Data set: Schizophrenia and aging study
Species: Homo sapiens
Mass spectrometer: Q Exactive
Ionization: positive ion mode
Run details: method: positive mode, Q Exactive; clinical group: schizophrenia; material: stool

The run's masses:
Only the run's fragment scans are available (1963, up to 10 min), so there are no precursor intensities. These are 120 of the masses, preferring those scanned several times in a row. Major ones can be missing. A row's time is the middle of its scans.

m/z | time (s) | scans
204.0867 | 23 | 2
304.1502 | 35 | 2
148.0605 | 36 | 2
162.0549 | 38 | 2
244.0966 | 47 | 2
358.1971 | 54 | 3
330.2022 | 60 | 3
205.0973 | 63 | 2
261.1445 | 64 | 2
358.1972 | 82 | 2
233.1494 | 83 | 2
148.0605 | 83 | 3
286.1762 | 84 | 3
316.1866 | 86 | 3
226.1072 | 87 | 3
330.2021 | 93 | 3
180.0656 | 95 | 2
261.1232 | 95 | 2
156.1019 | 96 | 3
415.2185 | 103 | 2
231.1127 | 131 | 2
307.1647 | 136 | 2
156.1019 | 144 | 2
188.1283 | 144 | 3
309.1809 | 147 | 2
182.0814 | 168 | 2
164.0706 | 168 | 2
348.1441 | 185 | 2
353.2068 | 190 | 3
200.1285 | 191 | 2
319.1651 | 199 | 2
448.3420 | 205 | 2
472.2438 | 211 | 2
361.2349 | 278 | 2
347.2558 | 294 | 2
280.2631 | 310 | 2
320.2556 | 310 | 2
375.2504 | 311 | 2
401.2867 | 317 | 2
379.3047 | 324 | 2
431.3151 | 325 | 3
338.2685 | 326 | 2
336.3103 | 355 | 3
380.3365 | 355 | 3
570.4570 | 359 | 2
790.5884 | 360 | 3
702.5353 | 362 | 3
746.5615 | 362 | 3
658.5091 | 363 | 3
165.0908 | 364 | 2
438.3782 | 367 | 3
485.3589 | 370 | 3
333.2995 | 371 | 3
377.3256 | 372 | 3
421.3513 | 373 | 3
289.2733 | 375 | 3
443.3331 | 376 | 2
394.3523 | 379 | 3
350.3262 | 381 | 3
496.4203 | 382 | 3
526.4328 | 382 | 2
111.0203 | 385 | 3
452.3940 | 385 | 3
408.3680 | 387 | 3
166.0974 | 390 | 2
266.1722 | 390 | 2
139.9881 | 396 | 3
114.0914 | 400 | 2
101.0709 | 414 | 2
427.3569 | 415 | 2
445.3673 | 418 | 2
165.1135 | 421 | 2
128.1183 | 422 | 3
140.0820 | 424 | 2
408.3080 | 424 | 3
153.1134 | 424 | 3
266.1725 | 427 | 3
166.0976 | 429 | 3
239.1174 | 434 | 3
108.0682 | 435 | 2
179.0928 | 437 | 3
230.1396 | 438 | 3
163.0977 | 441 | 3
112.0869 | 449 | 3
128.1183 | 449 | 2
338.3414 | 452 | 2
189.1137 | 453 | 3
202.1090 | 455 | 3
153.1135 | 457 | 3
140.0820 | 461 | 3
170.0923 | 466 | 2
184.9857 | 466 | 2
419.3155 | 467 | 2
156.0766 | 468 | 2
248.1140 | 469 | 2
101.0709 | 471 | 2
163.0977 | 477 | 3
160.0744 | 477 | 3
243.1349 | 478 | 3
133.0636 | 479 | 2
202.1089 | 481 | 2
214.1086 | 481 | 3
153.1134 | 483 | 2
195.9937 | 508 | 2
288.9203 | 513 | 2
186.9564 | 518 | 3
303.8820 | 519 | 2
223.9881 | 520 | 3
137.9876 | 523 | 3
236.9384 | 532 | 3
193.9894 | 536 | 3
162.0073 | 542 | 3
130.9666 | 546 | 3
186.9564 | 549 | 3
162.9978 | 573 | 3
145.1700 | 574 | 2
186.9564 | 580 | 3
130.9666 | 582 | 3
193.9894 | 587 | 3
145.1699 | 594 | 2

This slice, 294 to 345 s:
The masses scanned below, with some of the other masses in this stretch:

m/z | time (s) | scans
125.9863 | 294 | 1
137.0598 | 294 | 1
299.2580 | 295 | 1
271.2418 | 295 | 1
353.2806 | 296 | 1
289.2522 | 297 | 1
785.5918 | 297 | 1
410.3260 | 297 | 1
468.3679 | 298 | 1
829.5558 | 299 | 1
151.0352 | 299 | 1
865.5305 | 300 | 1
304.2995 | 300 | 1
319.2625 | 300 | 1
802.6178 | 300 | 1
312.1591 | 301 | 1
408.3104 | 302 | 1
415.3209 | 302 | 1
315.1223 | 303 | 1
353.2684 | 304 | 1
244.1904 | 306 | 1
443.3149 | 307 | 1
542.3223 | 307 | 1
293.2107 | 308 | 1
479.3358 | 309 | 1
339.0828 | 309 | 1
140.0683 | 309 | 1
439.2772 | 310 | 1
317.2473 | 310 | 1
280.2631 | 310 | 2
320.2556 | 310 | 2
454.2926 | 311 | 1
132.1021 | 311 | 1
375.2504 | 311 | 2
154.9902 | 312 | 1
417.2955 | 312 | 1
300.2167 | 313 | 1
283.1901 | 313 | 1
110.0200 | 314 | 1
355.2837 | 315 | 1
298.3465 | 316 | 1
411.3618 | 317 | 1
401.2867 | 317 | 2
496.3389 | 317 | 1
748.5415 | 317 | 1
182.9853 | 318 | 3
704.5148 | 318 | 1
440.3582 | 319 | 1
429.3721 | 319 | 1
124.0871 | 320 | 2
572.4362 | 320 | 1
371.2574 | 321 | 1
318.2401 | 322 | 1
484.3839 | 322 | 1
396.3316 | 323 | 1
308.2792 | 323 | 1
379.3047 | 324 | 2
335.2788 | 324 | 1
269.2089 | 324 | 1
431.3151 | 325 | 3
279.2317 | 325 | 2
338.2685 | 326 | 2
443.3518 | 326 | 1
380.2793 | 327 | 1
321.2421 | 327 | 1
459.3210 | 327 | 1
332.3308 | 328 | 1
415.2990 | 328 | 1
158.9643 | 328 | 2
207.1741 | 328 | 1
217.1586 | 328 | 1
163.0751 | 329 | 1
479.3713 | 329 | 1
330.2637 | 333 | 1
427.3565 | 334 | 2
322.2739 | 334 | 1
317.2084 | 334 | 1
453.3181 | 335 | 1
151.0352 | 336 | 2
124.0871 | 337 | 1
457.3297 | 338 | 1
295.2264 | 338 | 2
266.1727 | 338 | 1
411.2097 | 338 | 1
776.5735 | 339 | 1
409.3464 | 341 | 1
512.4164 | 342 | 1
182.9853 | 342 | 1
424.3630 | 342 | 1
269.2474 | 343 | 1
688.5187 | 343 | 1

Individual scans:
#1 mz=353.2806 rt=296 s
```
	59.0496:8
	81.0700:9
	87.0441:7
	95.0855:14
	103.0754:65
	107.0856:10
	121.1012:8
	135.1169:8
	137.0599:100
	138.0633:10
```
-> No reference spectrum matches. Ranked ion formulas (unconfirmed): C20H37N2O3+ 0.31. By mass alone: 137.0599 C8H9O2+, 135.1169 C10H15+, 121.1012 C9H13+, 107.0856 C8H11+, 103.0754 C5H11O2+, 95.0855 C7H11+, 87.0441 C4H7O2+, 81.0700 C6H9+, 59.0496 C3H7O+.

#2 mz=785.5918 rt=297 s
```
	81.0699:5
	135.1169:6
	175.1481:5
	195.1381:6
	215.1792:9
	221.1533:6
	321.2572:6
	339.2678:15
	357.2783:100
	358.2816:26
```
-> Composition C48H81O8+; not identified further. Class: Steroids and steroid derivatives.
Peaks:
  81.0699 = C6H9+
  135.1169 = C10H15+
  175.1481 = C13H19+
  195.1381 = C12H19O2+
  215.1792 = C16H23+
  221.1533 = C14H21O2+
  321.2572 = C24H33+
  339.2678 = C24H35O+
  357.2783 = C24H37O2+

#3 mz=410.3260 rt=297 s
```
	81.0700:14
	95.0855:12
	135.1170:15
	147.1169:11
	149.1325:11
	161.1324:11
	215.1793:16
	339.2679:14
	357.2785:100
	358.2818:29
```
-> Level 2: Deoxycholic acid | C24H40O4 | [M+NH4]+ | CC(CCC(=O)O)C1CCC2C3CCC4CC(O)CCC4(C)C3CC(O)C12C The spectrum does not separate it from ChenoDeoxyCholic acid (CC(CCC(=O)O)C1CCC2C3C(O)CC4CC(O)CCC4(C)C3CCC12C).
Peaks:
  81.0700 = C6H9+
  95.0855 = C7H11+
  135.1170 = C10H15+
  147.1169 = C11H15+
  149.1325 = C11H17+
  161.1324 = C12H17+
  215.1793 = C16H23+
  339.2679 = C24H35O+
  357.2785 = C24H37O2+

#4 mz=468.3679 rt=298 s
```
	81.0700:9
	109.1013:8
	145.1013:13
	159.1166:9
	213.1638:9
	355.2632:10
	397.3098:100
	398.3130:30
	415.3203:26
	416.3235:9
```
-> Formula C27H46O5, ion [M+NH4]+. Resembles trihydroxycholestanoic acid (CC(CCCC(C)C1CCC2C3C(O)CC4CC(O)CCC4(C)C3CC(O)C12C)C(=O)O) but not peak for peak; possibly an isomer.
Peaks:
  81.0700 = C6H9+
  109.1013 = C8H13+
  145.1013 = C11H13+
  159.1166 = C12H15+
  213.1638 = C16H21+
  397.3098 = C27H41O2+
  415.3203 = C27H43O3+

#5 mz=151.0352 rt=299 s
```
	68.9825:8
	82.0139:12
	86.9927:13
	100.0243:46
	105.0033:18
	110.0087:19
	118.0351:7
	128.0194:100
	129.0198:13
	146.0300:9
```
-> Probably not a sample metabolite as such: magnesium adduct ion, MgC5H7N2O2+.

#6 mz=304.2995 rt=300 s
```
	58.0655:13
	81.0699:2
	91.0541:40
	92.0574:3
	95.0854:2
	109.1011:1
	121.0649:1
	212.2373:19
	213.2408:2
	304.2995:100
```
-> Benzododecinium, CCCCCCCCCCCC[N+](C)(C)Cc1ccccc1 or a close isomer (C21H38N, [M]+).
Peaks:
  58.0655 = C3H8N+
  81.0699 = C6H9+
  91.0541 = C7H7+
  95.0854 = C7H11+
  212.2373 = C14H30N+
  304.2995 = C21H38N+ precursor

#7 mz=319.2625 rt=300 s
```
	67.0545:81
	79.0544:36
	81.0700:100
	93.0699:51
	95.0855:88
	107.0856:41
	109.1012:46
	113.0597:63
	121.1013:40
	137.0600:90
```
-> Composition C21H35O2+; not identified further.
Peaks:
  67.0545 = C5H7+
  79.0544 = C6H7+
  81.0700 = C6H9+
  93.0699 = C7H9+
  95.0855 = C7H11+
  107.0856 = C8H11+
  109.1012 = C8H13+
  113.0597 = C6H9O2+
  121.1013 = C9H13+
  137.0600 = C8H9O2+

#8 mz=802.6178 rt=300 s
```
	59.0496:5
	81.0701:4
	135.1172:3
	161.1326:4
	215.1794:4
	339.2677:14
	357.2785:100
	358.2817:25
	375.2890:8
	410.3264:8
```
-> Appears at about the same time as scan 3, and the two masses fit one molecule, C24H40O4, as [M+NH4]+ there and [2M+NH4]+ here. So this ion is probably C48H84NO8+.
Peaks:
  59.0496 = C3H7O+
  339.2677 = C24H35O+
  357.2785 = C24H37O2+
  375.2890 = C24H39O3+
  410.3264 = C24H44NO4+

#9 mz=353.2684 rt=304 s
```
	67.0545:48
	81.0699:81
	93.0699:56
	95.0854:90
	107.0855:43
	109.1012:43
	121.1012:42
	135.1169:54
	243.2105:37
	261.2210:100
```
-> [M+H]+ of MG 18:3, C21H36O4.
Peaks:
  67.0545 = C5H7+
  81.0699 = C6H9+
  93.0699 = C7H9+
  95.0854 = C7H11+
  107.0855 = C8H11+
  109.1012 = C8H13+
  121.1012 = C9H13+
  135.1169 = C10H15+
  243.2105 = C18H27+
  261.2210 = C18H29O+

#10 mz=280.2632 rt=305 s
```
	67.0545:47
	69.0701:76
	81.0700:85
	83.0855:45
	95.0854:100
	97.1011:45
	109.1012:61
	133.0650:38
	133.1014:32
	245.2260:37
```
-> Composition C18H34NO+; not identified further.
Peaks:
  67.0545 = C5H7+
  69.0701 = C5H9+
  81.0700 = C6H9+
  83.0855 = C6H11+
  95.0854 = C7H11+
  97.1011 = C7H13+
  109.1012 = C8H13+
  133.1014 = C10H13+
  245.2260 = C18H29+

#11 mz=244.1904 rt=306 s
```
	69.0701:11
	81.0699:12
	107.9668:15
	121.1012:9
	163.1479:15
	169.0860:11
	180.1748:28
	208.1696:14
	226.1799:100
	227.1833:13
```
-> Likely formula C13H25NO3 ([M+H]+, ion C13H26NO3+).
Candidates for C13H25NO3 [M+H]+, with the chance of each:
  0.21 13-amino-13-oxotridecanoic acid, NC(=O)CCCCCCCCCCCC(=O)O (in silico)
  0.79 not listed
Peaks:
  69.0701 = C5H9+
  81.0699 = C6H9+
  121.1012 = C9H13+
  163.1479 = C12H19+
  180.1748 = C12H22N+
  208.1696 = C13H22NO+
  226.1799 = C13H24NO2+

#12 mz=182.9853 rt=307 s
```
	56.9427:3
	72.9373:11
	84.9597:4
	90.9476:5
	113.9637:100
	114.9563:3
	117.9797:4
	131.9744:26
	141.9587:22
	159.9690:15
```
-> Likely inorganic or metal-containing ion.

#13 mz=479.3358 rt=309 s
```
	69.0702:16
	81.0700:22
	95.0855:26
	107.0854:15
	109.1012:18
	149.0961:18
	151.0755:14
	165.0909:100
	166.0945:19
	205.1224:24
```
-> Likely formula C28H46O6 ([M+H]+, ion C28H47O6+).
Peaks:
  69.0702 = C5H9+
  81.0700 = C6H9+
  95.0855 = C7H11+
  107.0854 = C8H11+
  109.1012 = C8H13+
  149.0961 = C10H13O+
  151.0755 = C9H11O2+
  165.0909 = C10H13O2+
  205.1224 = C13H17O2+

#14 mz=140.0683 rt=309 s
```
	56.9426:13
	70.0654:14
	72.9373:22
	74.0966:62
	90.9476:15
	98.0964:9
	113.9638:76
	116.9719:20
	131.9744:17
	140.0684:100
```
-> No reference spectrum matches. No confident formula. By mass alone: 70.0654 C4H8N+. Commonly read as 70.0654 (proline immonium), though other structures fit.

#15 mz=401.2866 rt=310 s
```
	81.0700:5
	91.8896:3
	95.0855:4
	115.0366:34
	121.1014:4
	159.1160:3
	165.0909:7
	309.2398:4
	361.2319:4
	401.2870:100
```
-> Likely formula C20H42O6 ([M+Na]+, ion C20H42NaO6+). Another ion of the same compound would help confirm this.
Peaks:
  81.0700 = C6H9+
  95.0855 = C7H11+
  115.0366 = C3H8NaO3+
  121.1014 = C9H13+
  159.1160 = C12H15+
  165.0909 = C10H13O2+
  309.2398 = C17H34NaO3+
  401.2870 = C20H42NaO6+ precursor

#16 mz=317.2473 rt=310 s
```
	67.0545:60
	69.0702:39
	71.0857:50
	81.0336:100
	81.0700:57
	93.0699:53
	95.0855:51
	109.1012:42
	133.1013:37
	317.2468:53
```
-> Best formula C21H32O2 as [M+H]+; not identified further.
Peaks:
  67.0545 = C5H7+
  69.0702 = C5H9+
  71.0857 = C5H11+
  81.0336 = C5H5O+
  81.0700 = C6H9+
  93.0699 = C7H9+
  95.0855 = C7H11+
  109.1012 = C8H13+
  133.1013 = C10H13+
  317.2468 = C21H33O2+ precursor

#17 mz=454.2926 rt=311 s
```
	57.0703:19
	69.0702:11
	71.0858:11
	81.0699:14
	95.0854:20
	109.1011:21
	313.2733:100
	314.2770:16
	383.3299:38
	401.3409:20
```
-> LPE 16:0, C21H44NO7P, [M+H]+; lysophosphatidylethanolamine by its class-specific fragments. Branching and the place of the chain on the backbone are not determined.
Peaks:
  57.0703 = C4H9+
  69.0702 = C5H9+
  71.0858 = C5H11+
  81.0699 = C6H9+
  95.0854 = C7H11+
  109.1011 = C8H13+
  313.2733 = C19H37O3+

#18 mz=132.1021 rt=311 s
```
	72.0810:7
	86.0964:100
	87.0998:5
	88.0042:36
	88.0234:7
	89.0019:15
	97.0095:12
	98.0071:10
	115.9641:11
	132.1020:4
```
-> Likely formula C6H13NO2 ([M+H]+, ion C6H14NO2+).
Candidates for C6H13NO2 [M+H]+, with the chance of each:
  0.11 Leucine, CC(C)CC(N)C(=O)O
  0.06 Isoleucine, CCC(C)C(N)C(=O)O
  0.04 Norleucine, CCCCC(N)C(=O)O
  0.79 not listed
Peaks:
  72.0810 = C4H10N+
  86.0964 = C5H12N+
  132.1020 = C6H14NO2+ precursor

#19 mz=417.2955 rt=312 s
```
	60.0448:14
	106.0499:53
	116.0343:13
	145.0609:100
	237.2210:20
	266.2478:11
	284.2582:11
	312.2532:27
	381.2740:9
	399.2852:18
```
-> Likely formula C21H40N2O6 ([M+H]+, ion C21H41N2O6+).
Candidates for C21H40N2O6 [M+H]+, with the chance of each:
  0.15 CCCCCCCCCCCCCC(O)CC(=O)NCC(=O)NC(CO)C(=O)O (in silico)
  0.06 CC(C)CCCCCCCCCCC(O)CC(=O)NCC(=O)NC(CO)C(=O)O (in silico)
  0.79 not listed
Peaks:
  60.0448 = C2H6NO+
  106.0499 = C3H8NO3+
  116.0343 = C4H6NO3+
  145.0609 = C5H9N2O3+
  237.2210 = C16H29O+
  266.2478 = C17H32NO+
  284.2582 = C17H34NO2+
  312.2532 = C18H34NO3+
  381.2740 = C21H37N2O4+
  399.2852 = C21H39N2O5+

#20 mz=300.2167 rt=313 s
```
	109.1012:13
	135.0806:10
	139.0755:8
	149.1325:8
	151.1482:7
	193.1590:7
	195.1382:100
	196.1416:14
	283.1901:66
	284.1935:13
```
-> Composition C16H30NO4+; not identified further.
Peaks:
  109.1012 = C8H13+
  135.0806 = C9H11O+
  139.0755 = C8H11O2+
  149.1325 = C11H17+
  151.1482 = C11H19+
  193.1590 = C13H21O+
  195.1382 = C12H19O2+
  283.1901 = C16H27O4+

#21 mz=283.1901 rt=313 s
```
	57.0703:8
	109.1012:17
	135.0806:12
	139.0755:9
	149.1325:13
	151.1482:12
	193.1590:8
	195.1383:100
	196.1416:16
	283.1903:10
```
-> Likely formula C16H26O4 ([M+H]+, ion C16H27O4+).
Peaks:
  57.0703 = C4H9+
  109.1012 = C8H13+
  135.0806 = C9H11O+
  139.0755 = C8H11O2+
  149.1325 = C11H17+
  151.1482 = C11H19+
  193.1590 = C13H21O+
  195.1383 = C12H19O2+
  283.1903 = C16H27O4+ precursor

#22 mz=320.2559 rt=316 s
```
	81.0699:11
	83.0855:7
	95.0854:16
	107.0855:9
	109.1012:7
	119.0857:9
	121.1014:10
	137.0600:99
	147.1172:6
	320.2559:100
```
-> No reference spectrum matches. No confident formula. By mass alone: 119.0857 C9H11+, 109.1012 C8H13+, 107.0855 C8H11+, 95.0854 C7H11+, 83.0855 C6H11+, 81.0699 C6H9+.

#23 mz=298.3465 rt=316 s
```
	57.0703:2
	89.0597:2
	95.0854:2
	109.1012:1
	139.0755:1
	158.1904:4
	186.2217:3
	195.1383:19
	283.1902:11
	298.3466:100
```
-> Best ion formula, uncertain: C20H44N+.

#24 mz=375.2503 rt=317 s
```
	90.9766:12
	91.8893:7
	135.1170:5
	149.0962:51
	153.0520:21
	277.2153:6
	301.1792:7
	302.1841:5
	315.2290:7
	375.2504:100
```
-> Likely formula C21H36O4 ([M+Na]+, ion C21H36NaO4+). This scan alone may not settle the call.
Peaks:
  135.1170 = C10H15+
  149.0962 = C10H13O+
  153.0520 = C6H10NaO3+
  315.2290 = C19H32NaO2+
  375.2504 = C21H36NaO4+ precursor

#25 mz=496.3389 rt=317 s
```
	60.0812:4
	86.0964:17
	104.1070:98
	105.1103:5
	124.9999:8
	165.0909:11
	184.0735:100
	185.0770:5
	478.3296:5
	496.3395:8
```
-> Lipid: LPC 16:0 (C24H50NO7P, [M+H]+).
Peaks:
  60.0812 = C3H10N+
  86.0964 = C5H12N+
  104.1070 = C5H14NO+
  124.9999 = C2H6O4P+
  165.0909 = C10H13O2+
  184.0735 = C5H15NO4P+
  478.3296 = C24H49NO6P+
  496.3395 = C24H51NO7P+ precursor

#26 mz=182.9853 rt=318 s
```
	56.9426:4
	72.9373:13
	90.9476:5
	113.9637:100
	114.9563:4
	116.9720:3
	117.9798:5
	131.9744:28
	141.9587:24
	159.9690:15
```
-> Likely inorganic or metal-containing ion.

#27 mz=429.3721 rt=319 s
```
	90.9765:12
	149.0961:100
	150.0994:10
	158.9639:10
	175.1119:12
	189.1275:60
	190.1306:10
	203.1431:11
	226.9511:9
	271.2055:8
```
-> Composition C29H49O2+; not identified further. Class: Prenol lipids.
Candidates for C29H48O2 [M+H]+, with the chance of each:
  0.09 CC(C)=CCCC(C)CCCC(C)CCCC1(C)CCc2c(C)c(O)c(C)c(C)c2O1
  0.06 Cc1cc(C)c2c(c1C)OC(C)(CCCC(C)CCCC(C)CCCC1(C)CO1)CC2 (in silico)
  0.04 Cc1cc(C)c2c(c1C)OC(C)(CCCC(C)CCCC(C)CCCC(C)C=O)CC2 (in silico)
  0.81 not listed
Peaks:
  149.0961 = C10H13O+
  175.1119 = C12H15O+
  189.1275 = C13H17O+
  203.1431 = C14H19O+
  271.2055 = C19H27O+

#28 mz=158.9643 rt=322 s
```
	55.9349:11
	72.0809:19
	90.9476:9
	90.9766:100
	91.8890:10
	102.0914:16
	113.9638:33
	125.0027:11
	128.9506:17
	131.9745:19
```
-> Likely salt cluster ion. This scan alone may not settle the call.

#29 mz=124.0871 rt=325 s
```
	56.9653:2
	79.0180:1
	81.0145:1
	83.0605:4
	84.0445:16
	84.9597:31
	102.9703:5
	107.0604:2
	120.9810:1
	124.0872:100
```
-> Best ion formula, uncertain: C6H10N3+. This spectrum alone may not be enough to confirm it.

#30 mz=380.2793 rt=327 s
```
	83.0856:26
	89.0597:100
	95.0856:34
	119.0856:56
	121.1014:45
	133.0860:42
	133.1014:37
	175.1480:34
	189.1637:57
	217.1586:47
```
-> Likely formula C22H34O4 ([M+NH4]+, ion C22H38NO4+).
Peaks:
  83.0856 = C6H11+
  95.0856 = C7H11+
  119.0856 = C9H11+
  121.1014 = C9H13+
  133.1014 = C10H13+
  175.1480 = C13H19+
  189.1637 = C14H21+
  217.1586 = C15H21O+

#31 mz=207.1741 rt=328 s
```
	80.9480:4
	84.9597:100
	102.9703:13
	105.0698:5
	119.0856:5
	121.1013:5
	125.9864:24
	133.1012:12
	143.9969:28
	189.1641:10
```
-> Composition C14H23O+; not identified further. Much of the strong signal is not assigned to this ion.

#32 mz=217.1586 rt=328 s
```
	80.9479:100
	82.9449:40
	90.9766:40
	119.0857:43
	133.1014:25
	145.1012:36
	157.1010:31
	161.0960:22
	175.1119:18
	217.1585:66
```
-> Composition C15H21O+; not identified further.
Peaks:
  119.0857 = C9H11+
  133.1014 = C10H13+
  145.1012 = C11H13+
  157.1010 = C12H13+
  161.0960 = C11H13O+
  175.1119 = C12H15O+
  217.1585 = C15H21O+ precursor

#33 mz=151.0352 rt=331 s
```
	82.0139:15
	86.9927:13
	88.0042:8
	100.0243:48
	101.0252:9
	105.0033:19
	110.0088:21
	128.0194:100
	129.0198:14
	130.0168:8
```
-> Probably not a sample metabolite as such: magnesium adduct ion, MgC5H7N2O2+.

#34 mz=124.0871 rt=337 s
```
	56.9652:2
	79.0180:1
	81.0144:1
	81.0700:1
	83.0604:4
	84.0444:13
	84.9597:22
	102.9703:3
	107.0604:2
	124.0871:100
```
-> Best ion formula, uncertain: C6H10N3+. This spectrum alone may not be enough to confirm it.

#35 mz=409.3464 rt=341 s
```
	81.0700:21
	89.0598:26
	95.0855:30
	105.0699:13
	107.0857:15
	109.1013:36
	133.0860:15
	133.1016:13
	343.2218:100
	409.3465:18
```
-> Composition C29H45O+; not identified further. Another ion of the same compound would help confirm this.
Peaks:
  81.0700 = C6H9+
  95.0855 = C7H11+
  105.0699 = C8H9+
  107.0857 = C8H11+
  109.1013 = C8H13+
  133.1016 = C10H13+
  409.3465 = C29H45O+ precursor

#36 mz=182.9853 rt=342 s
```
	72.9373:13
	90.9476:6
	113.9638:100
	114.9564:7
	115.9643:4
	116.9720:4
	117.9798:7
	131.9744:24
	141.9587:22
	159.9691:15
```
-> Likely inorganic or metal-containing ion.

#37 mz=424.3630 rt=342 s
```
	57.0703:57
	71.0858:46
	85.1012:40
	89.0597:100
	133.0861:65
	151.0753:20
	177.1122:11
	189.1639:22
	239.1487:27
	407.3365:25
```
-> Tentatively Laureth-5, CCCCCCCCCCCCOCCOCCOCCOCCOCCO or a related isomer (C22H46O6, [M+NH4]+).
Peaks:
  57.0703 = C4H9+
  71.0858 = C5H11+
  85.1012 = C6H13+
  151.0753 = C9H11O2+
  189.1639 = C14H21+
  239.1487 = C10H23O6+
  407.3365 = C22H47O6+

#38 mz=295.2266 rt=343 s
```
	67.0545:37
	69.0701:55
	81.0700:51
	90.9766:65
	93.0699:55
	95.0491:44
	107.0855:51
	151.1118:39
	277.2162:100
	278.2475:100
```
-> Likely formula C18H30O3 ([M+H]+, ion C18H31O3+). Class: Fatty Acyls.
Peaks:
  67.0545 = C5H7+
  69.0701 = C5H9+
  81.0700 = C6H9+
  93.0699 = C7H9+
  95.0491 = C6H7O+
  107.0855 = C8H11+
  151.1118 = C10H15O+
  277.2162 = C18H29O2+

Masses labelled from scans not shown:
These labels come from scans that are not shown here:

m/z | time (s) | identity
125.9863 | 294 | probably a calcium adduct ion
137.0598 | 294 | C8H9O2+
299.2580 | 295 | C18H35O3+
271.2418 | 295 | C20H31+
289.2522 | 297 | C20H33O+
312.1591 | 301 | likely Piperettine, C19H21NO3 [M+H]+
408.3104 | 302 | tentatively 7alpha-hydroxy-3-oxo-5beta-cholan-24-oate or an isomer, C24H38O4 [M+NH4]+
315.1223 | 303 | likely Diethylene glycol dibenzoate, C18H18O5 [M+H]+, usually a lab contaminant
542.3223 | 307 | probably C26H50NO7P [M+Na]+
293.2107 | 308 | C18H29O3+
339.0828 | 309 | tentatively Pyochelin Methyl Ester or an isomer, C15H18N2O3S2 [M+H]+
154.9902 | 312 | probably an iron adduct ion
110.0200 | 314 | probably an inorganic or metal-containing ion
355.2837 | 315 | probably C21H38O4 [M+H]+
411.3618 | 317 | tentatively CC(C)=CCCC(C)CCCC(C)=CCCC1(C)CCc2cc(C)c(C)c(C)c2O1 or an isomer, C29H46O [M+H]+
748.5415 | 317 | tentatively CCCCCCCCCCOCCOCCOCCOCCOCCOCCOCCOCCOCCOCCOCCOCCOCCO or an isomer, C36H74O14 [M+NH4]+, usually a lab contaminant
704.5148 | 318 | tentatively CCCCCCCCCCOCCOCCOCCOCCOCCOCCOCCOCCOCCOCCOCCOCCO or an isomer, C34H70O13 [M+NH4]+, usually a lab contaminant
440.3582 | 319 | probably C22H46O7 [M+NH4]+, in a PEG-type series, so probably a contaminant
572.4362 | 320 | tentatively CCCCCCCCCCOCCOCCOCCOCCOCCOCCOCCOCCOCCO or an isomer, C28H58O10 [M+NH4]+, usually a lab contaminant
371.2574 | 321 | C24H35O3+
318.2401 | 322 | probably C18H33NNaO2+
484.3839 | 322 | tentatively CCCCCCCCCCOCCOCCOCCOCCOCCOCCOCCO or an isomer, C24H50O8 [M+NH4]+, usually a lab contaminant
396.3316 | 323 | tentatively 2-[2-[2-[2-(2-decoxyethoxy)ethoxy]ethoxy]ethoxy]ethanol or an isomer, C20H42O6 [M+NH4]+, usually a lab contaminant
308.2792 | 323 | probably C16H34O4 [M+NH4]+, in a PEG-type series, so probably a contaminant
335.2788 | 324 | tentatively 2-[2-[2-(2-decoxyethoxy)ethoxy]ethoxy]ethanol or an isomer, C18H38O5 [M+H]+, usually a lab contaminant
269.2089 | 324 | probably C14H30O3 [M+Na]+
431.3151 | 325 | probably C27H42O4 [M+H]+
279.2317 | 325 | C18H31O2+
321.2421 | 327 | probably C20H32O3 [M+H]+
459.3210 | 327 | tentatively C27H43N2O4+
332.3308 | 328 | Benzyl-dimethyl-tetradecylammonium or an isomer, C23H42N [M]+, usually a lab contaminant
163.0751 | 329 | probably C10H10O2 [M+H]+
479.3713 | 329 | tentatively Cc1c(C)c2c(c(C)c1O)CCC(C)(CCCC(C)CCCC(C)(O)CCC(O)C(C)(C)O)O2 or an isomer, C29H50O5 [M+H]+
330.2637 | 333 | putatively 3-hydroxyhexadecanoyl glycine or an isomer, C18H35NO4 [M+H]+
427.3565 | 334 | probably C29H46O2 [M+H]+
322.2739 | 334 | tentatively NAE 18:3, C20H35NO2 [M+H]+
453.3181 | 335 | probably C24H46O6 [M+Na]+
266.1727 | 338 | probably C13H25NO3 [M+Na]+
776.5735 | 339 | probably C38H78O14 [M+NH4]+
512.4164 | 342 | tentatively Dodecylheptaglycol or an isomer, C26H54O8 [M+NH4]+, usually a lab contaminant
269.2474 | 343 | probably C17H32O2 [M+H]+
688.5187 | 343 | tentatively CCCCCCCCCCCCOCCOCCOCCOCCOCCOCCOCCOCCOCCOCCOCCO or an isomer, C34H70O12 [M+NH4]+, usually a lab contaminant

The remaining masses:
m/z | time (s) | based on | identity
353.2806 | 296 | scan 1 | unknown
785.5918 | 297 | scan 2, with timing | probably [2M+H]+ of the molecule that gives 410.3260 (putatively Deoxycholic acid or an isomer)
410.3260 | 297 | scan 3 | putatively Deoxycholic acid or an isomer, C24H40O4 [M+NH4]+
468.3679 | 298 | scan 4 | tentatively trihydroxycholestanoic acid or an isomer, C27H46O5 [M+NH4]+
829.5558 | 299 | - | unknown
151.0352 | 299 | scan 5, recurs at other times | probably a magnesium adduct ion (perhaps background, or a peak's tail)
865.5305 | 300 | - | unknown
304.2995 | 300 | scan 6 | Benzododecinium or an isomer, C21H38N [M]+, usually a lab contaminant
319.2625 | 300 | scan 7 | C21H35O2+
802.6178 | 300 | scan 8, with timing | probably [2M+NH4]+ of the molecule that gives 410.3260 (putatively Deoxycholic acid or an isomer)
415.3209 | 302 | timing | probably [M+H-2H2O]+ of the molecule that gives 468.3679 (tentatively trihydroxycholestanoic acid or an isomer)
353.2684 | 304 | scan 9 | MG 18:3, C21H36O4 [M+H]+
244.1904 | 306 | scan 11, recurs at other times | probably C13H25NO3 [M+H]+ (perhaps background, or a peak's tail)
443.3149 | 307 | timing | probably [M+H-2H2O]+ of the molecule that gives 479.3358 (C28H46O6)
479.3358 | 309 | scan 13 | probably C28H46O6 [M+H]+
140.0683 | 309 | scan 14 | unknown
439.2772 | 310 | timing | probably [M+Na]+ of the molecule that gives 417.2955 (C21H40N2O6)
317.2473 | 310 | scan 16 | probably C21H32O2 [M+H]+
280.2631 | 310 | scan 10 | C18H34NO+
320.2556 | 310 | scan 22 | unknown
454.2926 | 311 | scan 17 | LPE 16:0, C21H44NO7P [M+H]+
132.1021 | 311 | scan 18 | probably C6H13NO2 [M+H]+
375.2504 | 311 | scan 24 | probably C21H36O4 [M+Na]+
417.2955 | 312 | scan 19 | probably C21H40N2O6 [M+H]+
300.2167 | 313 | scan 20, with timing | probably [M+NH4]+ of the molecule that gives 283.1901 (C16H26O4)
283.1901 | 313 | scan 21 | probably C16H26O4 [M+H]+
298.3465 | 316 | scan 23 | tentatively C20H44N+
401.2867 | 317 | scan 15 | probably C20H42O6 [M+Na]+
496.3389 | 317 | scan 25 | LPC 16:0, C24H50NO7P [M+H]+
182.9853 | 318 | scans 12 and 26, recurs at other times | probably an inorganic or metal-containing ion (perhaps background, or a peak's tail)
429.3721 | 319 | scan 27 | C29H49O2+
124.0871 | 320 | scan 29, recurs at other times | tentatively C6H10N3+ (perhaps background, or a peak's tail)
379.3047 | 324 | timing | probably [M+H]+ of the molecule that gives 396.3316 (C20H42O6), usually a lab contaminant
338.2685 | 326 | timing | probably [M+NH4]+ of the molecule that gives 321.2421 (C20H32O3)
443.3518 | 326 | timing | probably [M+H-2H2O]+ of the molecule that gives 479.3713 (C29H50O5)
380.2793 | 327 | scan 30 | probably C22H34O4 [M+NH4]+
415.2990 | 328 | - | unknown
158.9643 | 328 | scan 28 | probably a salt cluster ion
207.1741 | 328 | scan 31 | probably C14H23O+ (the spectrum may be mixed)
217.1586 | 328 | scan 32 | C15H21O+
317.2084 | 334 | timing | probably [M+Na]+ of the molecule that gives 295.2264 (C18H30O3)
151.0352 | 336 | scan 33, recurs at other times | probably a magnesium adduct ion (perhaps background, or a peak's tail)
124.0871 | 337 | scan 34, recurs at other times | tentatively C6H10N3+ (perhaps background, or a peak's tail)
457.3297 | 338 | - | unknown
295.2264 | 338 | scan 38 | probably C18H30O3 [M+H]+
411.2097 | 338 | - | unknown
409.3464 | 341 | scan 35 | probably C29H45O+
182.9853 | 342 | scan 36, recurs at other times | probably an inorganic or metal-containing ion (perhaps background, or a peak's tail)
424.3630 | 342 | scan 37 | tentatively Laureth-5 or an isomer, C22H46O6 [M+NH4]+, usually a lab contaminant

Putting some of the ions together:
- At 297 s, 3 masses probably come from one molecule, putatively Deoxycholic acid or an isomer (C24H40O4): 410.3260 [M+NH4]+, 785.5918 [2M+H]+ and 802.6178 [2M+NH4]+.
- At 298 s, 2 masses probably come from one molecule, tentatively trihydroxycholestanoic acid or an isomer (C27H46O5): 468.3679 [M+NH4]+ and 415.3209 [M+H-2H2O]+.
- At 309 s, 2 masses probably come from one molecule, C28H46O6: 479.3358 [M+H]+ and 443.3149 [M+H-2H2O]+.
- At 312 s, 2 masses probably come from one molecule, C21H40N2O6: 417.2955 [M+H]+ and 439.2772 [M+Na]+.
- At 313 s, 2 masses probably come from one molecule, C16H26O4: 283.1901 [M+H]+ and 300.2167 [M+NH4]+.
- At 323 s, 2 masses probably come from one molecule, tentatively 2-[2-[2-[2-(2-decoxyethoxy)ethoxy]ethoxy]ethoxy]ethanol or an isomer (C20H42O6), usually a lab contaminant: 396.3316 [M+NH4]+ and 379.3047 [M+H]+.
- At 327 s, 2 masses probably come from one molecule, C20H32O3: 321.2421 [M+H]+ and 338.2685 [M+NH4]+.
- At 329 s, 2 masses probably come from one molecule, tentatively Cc1c(C)c2c(c(C)c1O)CCC(C)(CCCC(C)CCCC(C)(O)CCC(O)C(C)(C)O)O2 or an isomer (C29H50O5): 479.3713 [M+H]+ and 443.3518 [M+H-2H2O]+.
- At 338 s, 2 masses probably come from one molecule, C18H30O3: 295.2264 [M+H]+ and 317.2084 [M+Na]+.